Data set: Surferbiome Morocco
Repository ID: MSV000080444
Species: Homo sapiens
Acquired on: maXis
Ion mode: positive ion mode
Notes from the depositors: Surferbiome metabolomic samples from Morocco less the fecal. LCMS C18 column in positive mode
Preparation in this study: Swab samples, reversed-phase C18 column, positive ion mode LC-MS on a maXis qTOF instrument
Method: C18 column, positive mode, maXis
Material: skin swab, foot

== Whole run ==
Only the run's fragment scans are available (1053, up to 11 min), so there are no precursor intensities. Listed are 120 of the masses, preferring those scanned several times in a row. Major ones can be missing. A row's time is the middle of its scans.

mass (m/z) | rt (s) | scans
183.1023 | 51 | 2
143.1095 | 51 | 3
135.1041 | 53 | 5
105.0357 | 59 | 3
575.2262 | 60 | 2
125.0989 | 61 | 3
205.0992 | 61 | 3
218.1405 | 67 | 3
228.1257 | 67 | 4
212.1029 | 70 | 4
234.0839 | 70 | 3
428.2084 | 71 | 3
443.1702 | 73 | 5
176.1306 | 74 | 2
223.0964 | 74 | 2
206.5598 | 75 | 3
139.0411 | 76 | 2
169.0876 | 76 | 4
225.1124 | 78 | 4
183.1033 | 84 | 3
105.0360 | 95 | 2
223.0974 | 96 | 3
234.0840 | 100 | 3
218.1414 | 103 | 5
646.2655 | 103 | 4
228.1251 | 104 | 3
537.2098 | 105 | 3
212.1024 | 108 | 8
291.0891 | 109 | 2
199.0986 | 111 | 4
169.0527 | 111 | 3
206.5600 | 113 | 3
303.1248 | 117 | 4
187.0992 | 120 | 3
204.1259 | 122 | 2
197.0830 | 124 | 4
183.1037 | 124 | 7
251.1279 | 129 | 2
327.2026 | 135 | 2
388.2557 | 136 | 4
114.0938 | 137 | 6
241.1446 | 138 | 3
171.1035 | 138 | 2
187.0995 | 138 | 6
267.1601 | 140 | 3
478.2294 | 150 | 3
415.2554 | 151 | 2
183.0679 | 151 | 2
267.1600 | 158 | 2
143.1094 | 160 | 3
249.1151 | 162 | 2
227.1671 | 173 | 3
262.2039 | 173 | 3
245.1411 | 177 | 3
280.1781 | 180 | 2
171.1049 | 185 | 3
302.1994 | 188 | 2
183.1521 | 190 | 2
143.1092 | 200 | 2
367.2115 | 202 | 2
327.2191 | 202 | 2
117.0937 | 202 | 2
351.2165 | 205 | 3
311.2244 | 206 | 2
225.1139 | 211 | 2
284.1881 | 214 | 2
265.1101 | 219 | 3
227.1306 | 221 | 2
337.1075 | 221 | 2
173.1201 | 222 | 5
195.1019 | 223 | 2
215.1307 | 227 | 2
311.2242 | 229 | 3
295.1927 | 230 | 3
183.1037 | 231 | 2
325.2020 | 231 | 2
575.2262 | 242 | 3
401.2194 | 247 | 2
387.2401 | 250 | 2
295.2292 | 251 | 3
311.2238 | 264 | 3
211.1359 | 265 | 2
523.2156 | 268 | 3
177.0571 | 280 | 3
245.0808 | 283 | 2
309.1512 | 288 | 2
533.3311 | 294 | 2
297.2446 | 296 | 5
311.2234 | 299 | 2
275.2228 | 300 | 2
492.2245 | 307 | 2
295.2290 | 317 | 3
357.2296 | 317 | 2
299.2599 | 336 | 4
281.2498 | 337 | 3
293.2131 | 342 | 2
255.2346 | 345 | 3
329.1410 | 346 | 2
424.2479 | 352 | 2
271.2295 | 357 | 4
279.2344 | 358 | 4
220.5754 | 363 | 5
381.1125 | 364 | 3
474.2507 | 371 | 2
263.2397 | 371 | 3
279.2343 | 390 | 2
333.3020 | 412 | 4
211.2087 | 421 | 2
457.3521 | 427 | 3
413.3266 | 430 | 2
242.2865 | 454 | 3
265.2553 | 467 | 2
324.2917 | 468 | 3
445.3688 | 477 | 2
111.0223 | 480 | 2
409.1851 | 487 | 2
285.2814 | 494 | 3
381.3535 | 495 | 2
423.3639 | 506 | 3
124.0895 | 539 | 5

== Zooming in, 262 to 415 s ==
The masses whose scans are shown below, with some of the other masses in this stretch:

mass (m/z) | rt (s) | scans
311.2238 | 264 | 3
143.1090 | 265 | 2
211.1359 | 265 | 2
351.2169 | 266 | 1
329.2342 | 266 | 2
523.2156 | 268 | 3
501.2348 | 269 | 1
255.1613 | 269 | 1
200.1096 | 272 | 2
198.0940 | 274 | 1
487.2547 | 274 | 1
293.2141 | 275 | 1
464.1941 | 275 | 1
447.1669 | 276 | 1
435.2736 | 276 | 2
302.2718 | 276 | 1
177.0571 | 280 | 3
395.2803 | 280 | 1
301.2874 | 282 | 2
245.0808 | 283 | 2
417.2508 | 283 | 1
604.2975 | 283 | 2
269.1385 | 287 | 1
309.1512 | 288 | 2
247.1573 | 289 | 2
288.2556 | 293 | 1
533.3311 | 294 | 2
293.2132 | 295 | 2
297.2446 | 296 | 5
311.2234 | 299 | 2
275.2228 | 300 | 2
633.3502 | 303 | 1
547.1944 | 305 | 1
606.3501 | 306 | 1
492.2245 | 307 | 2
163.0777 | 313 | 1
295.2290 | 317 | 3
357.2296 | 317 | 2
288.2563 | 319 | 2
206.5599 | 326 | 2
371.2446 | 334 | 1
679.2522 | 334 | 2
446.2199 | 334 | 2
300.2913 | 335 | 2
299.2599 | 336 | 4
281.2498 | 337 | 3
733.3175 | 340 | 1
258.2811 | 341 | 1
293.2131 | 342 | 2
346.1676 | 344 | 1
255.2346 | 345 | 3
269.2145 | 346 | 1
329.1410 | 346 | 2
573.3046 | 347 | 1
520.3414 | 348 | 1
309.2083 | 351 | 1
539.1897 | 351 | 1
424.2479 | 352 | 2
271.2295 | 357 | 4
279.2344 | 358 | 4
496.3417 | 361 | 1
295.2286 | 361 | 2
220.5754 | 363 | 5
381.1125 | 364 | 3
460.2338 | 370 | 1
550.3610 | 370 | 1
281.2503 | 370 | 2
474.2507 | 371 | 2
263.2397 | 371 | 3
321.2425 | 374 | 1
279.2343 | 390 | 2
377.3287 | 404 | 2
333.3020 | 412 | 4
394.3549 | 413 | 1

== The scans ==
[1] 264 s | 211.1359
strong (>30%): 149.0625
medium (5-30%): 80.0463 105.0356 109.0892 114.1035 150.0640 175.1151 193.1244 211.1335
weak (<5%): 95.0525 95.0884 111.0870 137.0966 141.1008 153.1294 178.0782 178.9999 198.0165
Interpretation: C12H19O3+; most likely C12H18O3 as [M+H]+. No structure assigned.
Fragment ions:
105.0356 C7H5O+
137.0966 C9H13O+ (loss of C3H6O2)
149.0625 C9H9O2+
153.1294 C10H17O+ (loss of C2H2O2)
175.1151 C12H15O+ (loss of 2 H2O)
193.1244 C12H17O2+ (loss of H2O)
211.1335 C12H19O3+ (precursor)

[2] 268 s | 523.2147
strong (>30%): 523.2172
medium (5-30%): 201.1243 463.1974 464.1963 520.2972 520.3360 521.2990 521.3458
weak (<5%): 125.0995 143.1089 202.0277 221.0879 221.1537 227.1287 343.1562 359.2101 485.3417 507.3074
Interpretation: Neutral losses: C2H4O2 to 463.1974.

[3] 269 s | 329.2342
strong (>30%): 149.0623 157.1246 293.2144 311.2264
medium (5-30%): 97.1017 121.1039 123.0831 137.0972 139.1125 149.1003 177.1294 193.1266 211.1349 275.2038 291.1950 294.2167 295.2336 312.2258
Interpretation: Composition C18H33O5+; not identified further.
Fragment ions:
97.1017 C7H13+
121.1039 C9H13+
123.0831 C8H11O+
137.0972 C9H13O+
139.1125 C9H15O+
149.0623 C9H9O2+
157.1246 C9H17O2+
177.1294 C12H17O+
211.1349 C12H19O3+
275.2038 C18H27O2+ (loss of 3 H2O)
293.2144 C18H29O3+ (loss of 2 H2O)
311.2264 C18H31O4+ (loss of H2O)

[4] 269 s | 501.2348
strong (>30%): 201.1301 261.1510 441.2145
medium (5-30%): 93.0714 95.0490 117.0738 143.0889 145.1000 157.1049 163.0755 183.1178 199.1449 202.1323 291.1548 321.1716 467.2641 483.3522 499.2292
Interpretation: Neutral losses: C2H4O2 to 441.2145, C6H12O6 to 321.1716. Fragments with one fitting formula: 93.0714 C7H9+.

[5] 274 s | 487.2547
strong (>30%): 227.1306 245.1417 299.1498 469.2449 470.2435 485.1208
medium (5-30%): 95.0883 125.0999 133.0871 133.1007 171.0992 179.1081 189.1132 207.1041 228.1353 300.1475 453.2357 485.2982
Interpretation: Neutral losses: H2O to 469.2449.

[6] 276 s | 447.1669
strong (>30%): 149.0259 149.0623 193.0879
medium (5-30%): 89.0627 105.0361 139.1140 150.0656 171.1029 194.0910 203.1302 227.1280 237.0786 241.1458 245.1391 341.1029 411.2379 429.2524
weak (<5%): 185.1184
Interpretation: C23H27O9+; most likely C23H26O9 as [M+H]+. No structure assigned.
Candidates for C23H26O9 [M+H]+, with the chance of each:
O=C(OCCOCCOC(=O)c1ccccc1C(=O)OCCOCCO)c1ccccc1 (in silico): 0.22
not listed: 0.78
Fragment ions:
105.0361 C7H5O+
139.1140 C9H15O+
149.0259 C8H5O3+
149.0623 C9H9O2+
171.1029 C9H15O3+
185.1184 C10H17O3+
193.0879 C11H13O3+
203.1302 C10H19O4+
227.1280 C12H19O4+
237.0786 C12H13O5+
241.1458 C13H21O4+
245.1391 C12H21O5+
341.1029 C19H17O6+

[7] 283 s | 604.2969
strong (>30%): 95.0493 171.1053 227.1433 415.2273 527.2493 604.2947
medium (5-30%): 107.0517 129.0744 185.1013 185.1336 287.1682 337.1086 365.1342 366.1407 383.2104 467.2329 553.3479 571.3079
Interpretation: Tentative formulas, best first: C32H46NO8S+, score 0.15.

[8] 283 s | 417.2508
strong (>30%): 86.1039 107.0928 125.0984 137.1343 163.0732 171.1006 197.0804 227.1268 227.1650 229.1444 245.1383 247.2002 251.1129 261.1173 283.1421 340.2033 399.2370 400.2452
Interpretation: Tentative composition C19H38NaO8+. This ion alone may not settle the call.

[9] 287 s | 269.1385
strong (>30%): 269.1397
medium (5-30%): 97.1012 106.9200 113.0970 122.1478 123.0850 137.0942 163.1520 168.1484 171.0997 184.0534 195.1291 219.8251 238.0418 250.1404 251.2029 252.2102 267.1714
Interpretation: Tentative composition C12H22NaO5+. This ion alone may not settle the call.

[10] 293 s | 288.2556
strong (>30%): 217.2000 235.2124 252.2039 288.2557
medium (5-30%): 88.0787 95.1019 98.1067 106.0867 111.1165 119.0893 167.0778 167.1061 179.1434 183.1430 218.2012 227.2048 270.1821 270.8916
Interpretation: Tentative composition C16H34NO3+. Some main peaks are unassigned, so the spectrum may be mixed.

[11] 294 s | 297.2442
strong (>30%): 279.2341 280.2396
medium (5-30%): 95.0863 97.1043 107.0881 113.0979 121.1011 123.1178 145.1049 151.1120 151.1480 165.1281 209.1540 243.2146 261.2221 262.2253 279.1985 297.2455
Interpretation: Composition C18H33O3+; not identified further.
Fragment ions:
95.0863 C7H11+
107.0881 C8H11+
113.0979 C7H13O+
121.1011 C9H13+
123.1178 C9H15+
151.1120 C10H15O+
151.1480 C11H19+
165.1281 C11H17O+
209.1540 C13H21O2+ (loss of C5H12O)
243.2146 C18H27+ (loss of 3 H2O)
261.2221 C18H29O+ (loss of 2 H2O)
279.2341 C18H31O2+ (loss of H2O)
297.2455 C18H33O3+ (precursor)

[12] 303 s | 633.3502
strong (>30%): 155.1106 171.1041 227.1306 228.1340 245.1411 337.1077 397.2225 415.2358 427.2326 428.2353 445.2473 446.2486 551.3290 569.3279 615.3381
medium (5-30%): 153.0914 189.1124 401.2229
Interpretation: C38H47F2N2O4+ fits the precursor's mass; [M+H]+ of C38H46F2N2O4. Structure not assigned.
Fragment ions:
153.0914 C9H13O2+
171.1041 C9H15O3+
189.1124 C9H17O4+
227.1306 C12H19O4+
445.2473 C29H31F2N2+
615.3381 C38H45F2N2O3+ (loss of H2O)

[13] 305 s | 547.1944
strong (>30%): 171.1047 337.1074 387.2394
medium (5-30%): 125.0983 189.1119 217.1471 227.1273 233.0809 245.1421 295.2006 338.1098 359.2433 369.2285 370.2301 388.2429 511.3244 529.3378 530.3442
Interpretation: Unknown.

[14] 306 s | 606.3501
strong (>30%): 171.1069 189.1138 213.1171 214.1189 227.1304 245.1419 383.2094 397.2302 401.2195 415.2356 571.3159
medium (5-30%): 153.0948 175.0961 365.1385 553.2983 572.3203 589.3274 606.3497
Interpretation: Composition C29H52NO12+; not identified further. Class: Glycerolipids.
Fragment ions:
175.0961 C8H15O4+
189.1138 C9H17O4+
227.1304 C12H19O4+
245.1419 C12H21O5+
383.2094 C20H31O7+
401.2195 C20H33O8+
415.2356 C21H35O8+
571.3159 C29H47O11+ (loss of H2O + NH3)
589.3274 C29H49O12+ (loss of NH3)
606.3497 C29H52NO12+ (precursor)

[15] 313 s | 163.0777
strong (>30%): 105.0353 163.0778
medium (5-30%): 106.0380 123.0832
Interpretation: Composition C10H11O2+; not identified further.
Candidates, with the chance of each:
Benzoylacetone, CC(=O)CC(=O)c1ccccc1 as [M+H]+: 0.18
Allyl benzoate, C=CCOC(=O)c1ccccc1 as [M+H]+: 0.05
3-hydroxypropyl benzoate, O=C(OCCCO)c1ccccc1 as [M+H-H2O]+: 0.04
not listed: 0.73
Fragment ions:
105.0353 C7H5O+ (loss of C3H6O)
163.0778 C10H11O2+ (precursor)

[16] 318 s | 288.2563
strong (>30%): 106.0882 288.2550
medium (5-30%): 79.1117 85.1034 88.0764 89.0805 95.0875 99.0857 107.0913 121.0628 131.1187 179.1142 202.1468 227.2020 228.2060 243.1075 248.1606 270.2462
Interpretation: [M+H]+ of C16H33NO3; a weak lead is Lauryl diethanolamide, CCCCCCCCCCCC(=O)N(CCO)CCO or something close to it.
Fragment ions:
85.1034 C6H13+
88.0764 C4H10NO+
95.0875 C7H11+
106.0882 C4H12NO2+
202.1468 C10H20NO3+ (loss of C6H14)
227.2020 C14H27O2+ (loss of C2H7NO)
270.2462 C16H32NO2+ (loss of H2O)
288.2550 C16H34NO3+ (precursor)

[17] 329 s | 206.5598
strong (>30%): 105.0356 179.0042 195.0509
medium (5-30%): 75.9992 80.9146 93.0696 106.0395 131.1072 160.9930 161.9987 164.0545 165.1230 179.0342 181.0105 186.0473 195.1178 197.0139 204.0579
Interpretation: Unknown.

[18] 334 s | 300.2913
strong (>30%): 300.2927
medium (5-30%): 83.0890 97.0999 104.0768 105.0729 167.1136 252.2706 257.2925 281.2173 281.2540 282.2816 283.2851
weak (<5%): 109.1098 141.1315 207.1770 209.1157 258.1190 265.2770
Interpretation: Tentative composition C18H38NO2+.

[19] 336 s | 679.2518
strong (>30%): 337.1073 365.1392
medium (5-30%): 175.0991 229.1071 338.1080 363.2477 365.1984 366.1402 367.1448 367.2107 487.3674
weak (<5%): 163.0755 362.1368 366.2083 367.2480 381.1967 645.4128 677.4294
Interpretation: Tentative composition C35H35N8O5S+. This scan alone may not settle the call.
Candidates for C35H34N8O5S [M+H]+, with the chance of each:
[C-]#[N+]C(=Cc1cc2c(s1)-c1ccc(N(C)CCOC(=O)NCc3ccc(COc4nc(N)nc5nc[nH]c45)cc3)cc1C2(C)C)C(=O)OC: 0.24
COC(=O)C(C#N)=Cc1cc2c(s1)-c1ccc(N(C)CCOC(=O)NCc3ccc(COc4nc(N)nc5nc[nH]c45)cc3)cc1C2(C)C: 0.17
not listed: 0.59

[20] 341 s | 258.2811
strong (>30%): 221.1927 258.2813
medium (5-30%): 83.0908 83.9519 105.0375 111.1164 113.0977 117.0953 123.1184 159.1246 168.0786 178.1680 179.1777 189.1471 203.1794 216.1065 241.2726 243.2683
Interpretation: Unknown.

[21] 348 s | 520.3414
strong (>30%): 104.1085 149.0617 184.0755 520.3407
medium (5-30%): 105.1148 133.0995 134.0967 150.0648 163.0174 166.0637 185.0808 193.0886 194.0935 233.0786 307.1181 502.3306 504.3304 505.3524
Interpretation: [M+H]+ of LPC 18:2, C26H50NO7P (rule-based lipid annotation).
Fragment ions:
104.1085 C5H14NO+
134.0967 C9H12N+
149.0617 C9H9O2+
163.0174 C5H8O4P+
166.0637 C5H13NO3P+
193.0886 C11H13O3+
233.0786 C6H18O7P+
502.3306 C26H49NO6P+ (loss of H2O)
520.3407 C26H51NO7P+ (precursor)

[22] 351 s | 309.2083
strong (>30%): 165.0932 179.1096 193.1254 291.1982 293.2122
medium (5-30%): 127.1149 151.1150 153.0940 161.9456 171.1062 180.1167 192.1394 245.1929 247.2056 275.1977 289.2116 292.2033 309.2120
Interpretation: Tentative composition C18H29O4+.
Fragment ions:
153.0940 C9H13O2+
165.0932 C10H13O2+
179.1096 C11H15O2+
193.1254 C12H17O2+
245.1929 C17H25O+ (loss of CH2O2 + H2O)
247.2056 C17H27O+ (loss of CH2O3)
291.1982 C18H27O3+ (loss of H2O)
309.2120 C18H29O4+ (precursor)

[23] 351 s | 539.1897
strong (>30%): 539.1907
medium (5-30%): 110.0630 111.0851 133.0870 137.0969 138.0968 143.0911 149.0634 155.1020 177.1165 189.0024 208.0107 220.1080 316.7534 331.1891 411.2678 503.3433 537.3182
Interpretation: Tentative composition C27H32NaO10+. This ion alone may not settle the call.

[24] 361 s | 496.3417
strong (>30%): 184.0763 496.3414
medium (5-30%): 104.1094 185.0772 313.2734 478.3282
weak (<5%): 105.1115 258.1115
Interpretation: Composition C24H51NO7P+; not identified further.
Fragment ions:
104.1094 C5H14NO+
258.1115 C8H21NO6P+
313.2734 C19H37O3+
478.3282 C24H49NO6P+ (loss of H2O)
496.3414 C24H51NO7P+ (precursor)

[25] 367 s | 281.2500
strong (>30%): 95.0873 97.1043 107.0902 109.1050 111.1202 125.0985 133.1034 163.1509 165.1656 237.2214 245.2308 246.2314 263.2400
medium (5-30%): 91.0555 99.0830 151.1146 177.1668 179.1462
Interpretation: Composition C18H33O2+; not identified further.
Fragment ions:
91.0555 C7H7+
95.0873 C7H11+
125.0985 C8H13O+
133.1034 C10H13+
151.1146 C10H15O+
163.1509 C12H19+
165.1656 C12H21+
177.1668 C13H21+
179.1462 C12H19O+
237.2214 C16H29O+ (loss of C2H4O)
245.2308 C18H29+ (loss of 2 H2O)
263.2400 C18H31O+ (loss of H2O)

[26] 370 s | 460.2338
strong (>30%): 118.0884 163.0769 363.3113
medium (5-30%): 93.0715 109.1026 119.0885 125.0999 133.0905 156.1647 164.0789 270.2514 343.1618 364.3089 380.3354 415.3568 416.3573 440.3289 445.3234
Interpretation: Fragments with one fitting formula: 118.0884 C5H12NO2+, 109.1026 C8H13+, 93.0715 C7H9+.

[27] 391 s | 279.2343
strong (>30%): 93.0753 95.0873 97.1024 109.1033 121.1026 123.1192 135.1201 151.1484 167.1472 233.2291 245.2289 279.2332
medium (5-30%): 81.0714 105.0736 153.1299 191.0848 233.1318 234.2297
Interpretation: Composition C18H31O2+; not identified further.
Fragment ions:
81.0714 C6H9+
95.0873 C7H11+
97.1024 C7H13+
109.1033 C8H13+
121.1026 C9H13+
123.1192 C9H15+
151.1484 C11H19+
153.1299 C10H17O+
233.2291 C17H29+ (loss of CH2O2)
279.2332 C18H31O2+ (precursor)

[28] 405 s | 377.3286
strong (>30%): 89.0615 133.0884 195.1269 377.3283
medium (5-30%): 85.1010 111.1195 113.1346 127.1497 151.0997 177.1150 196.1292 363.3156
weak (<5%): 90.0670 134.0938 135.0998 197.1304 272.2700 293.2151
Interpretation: C21H45O5+; most likely C21H44O5 as [M+H]+. No structure assigned.
Candidates for C21H44O5 [M+H]+, with the chance of each:
2-[2-[2-(2-tridecoxyethoxy)ethoxy]ethoxy]ethanol, CCCCCCCCCCCCCOCCOCCOCCOCCO: 0.43
2-[2-[2-[2-(11-methyldodecoxy)ethoxy]ethoxy]ethoxy]ethanol, CC(C)CCCCCCCCCCOCCOCCOCCOCCO: 0.05
not listed: 0.52
Fragment ions:
85.1010 C6H13+
111.1195 C8H15+
113.1346 C8H17+
127.1497 C9H19+
363.3156 C20H43O5+ (loss of CH2)
377.3283 C21H45O5+ (precursor)

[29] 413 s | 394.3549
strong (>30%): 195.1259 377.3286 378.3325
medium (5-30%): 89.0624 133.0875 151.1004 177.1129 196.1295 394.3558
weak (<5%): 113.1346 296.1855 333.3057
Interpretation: C21H48NO5+; most likely C21H44O5 as [M+NH4]+. No structure assigned. Class: Organooxygen compounds.
Candidates for C21H44O5 [M+NH4]+, with the chance of each:
2-[2-[2-(2-tridecoxyethoxy)ethoxy]ethoxy]ethanol, CCCCCCCCCCCCCOCCOCCOCCOCCO: 0.24
2-[2-[2-[2-(11-methyldodecoxy)ethoxy]ethoxy]ethoxy]ethanol, CC(C)CCCCCCCCCCOCCOCCOCCOCCO: 0.10
CCCCCCCCCC(C)CCOCCOCCOCCOCCO (in silico): 0.03
not listed: 0.63
Fragment ions:
113.1346 C8H17+
195.1259 C8H19O5+
333.3057 C19H41O4+ (loss of C2H7NO)
377.3286 C21H45O5+ (loss of NH3)
394.3558 C21H48NO5+ (precursor)

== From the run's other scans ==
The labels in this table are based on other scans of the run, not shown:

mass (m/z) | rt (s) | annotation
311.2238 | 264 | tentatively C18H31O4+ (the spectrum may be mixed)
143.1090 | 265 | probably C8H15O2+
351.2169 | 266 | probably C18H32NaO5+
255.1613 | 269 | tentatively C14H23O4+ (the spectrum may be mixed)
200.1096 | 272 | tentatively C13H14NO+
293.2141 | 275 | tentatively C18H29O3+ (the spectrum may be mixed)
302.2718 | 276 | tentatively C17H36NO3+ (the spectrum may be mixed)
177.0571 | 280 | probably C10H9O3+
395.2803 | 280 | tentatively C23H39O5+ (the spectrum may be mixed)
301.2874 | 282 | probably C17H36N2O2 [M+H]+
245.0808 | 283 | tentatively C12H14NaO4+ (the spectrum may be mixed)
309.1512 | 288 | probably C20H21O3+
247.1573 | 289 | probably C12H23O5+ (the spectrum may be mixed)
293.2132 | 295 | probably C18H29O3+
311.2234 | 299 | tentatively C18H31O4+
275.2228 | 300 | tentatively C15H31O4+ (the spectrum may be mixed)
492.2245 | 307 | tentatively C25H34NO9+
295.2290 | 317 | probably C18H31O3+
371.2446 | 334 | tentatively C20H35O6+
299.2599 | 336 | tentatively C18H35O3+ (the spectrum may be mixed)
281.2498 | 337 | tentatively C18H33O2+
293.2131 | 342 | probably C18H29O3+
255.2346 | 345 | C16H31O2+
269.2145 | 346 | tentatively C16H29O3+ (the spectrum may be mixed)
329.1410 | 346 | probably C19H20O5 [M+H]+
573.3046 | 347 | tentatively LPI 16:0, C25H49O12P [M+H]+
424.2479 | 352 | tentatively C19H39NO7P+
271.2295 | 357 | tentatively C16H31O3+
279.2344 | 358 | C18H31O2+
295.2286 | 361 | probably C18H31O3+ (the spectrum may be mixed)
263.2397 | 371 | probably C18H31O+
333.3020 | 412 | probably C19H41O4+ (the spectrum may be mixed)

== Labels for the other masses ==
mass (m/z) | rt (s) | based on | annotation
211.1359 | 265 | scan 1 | probably C12H18O3 [M+H]+
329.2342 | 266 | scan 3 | C18H33O5+
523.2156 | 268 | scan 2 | unlabelled
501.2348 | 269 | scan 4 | unlabelled
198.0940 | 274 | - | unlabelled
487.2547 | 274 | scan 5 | unlabelled
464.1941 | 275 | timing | probably [M+NH4]+ of the molecule that gives 447.1669 (C23H26O9)
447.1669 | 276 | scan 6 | probably C23H26O9 [M+H]+
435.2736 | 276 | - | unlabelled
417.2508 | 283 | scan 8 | tentatively C19H38NaO8+
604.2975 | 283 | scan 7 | unlabelled
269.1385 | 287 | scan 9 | tentatively C12H22NaO5+
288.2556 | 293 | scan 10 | tentatively C16H34NO3+ (the spectrum may be mixed)
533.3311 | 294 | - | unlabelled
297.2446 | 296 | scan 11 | C18H33O3+
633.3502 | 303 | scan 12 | probably C38H46F2N2O4 [M+H]+
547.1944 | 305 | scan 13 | unlabelled
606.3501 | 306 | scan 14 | C29H52NO12+
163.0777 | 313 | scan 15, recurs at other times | C10H11O2+ (perhaps background, or a peak's tail)
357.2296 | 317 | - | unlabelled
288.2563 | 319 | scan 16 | tentatively Lauryl diethanolamide or an isomer, C16H33NO3 [M+H]+, usually a lab contaminant
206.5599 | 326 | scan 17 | unlabelled
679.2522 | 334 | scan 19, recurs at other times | tentatively C35H35N8O5S+ (perhaps background, or a peak's tail)
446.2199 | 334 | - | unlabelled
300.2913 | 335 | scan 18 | tentatively C18H38NO2+
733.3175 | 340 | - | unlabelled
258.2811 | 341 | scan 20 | unlabelled
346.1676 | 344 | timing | probably [M+NH4]+ of the molecule that gives 329.1410 (C19H20O5)
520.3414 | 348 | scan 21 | LPC 18:2, C26H50NO7P [M+H]+
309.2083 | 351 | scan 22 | tentatively C18H29O4+
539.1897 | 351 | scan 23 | tentatively C27H32NaO10+
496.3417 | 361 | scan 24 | C24H51NO7P+
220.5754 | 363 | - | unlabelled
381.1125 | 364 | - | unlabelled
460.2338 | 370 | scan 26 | unlabelled
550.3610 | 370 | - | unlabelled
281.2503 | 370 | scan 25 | C18H33O2+
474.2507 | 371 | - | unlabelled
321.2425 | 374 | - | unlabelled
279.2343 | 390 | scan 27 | C18H31O2+
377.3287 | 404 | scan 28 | probably C21H44O5 [M+H]+
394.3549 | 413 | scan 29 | probably C21H44O5 [M+NH4]+

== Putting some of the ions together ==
- At 276 s, 2 masses probably come from one molecule, C23H26O9: 447.1669 [M+H]+ and 464.1941 [M+NH4]+.
- At 346 s, 2 masses probably come from one molecule, C19H20O5: 329.1410 [M+H]+ and 346.1676 [M+NH4]+.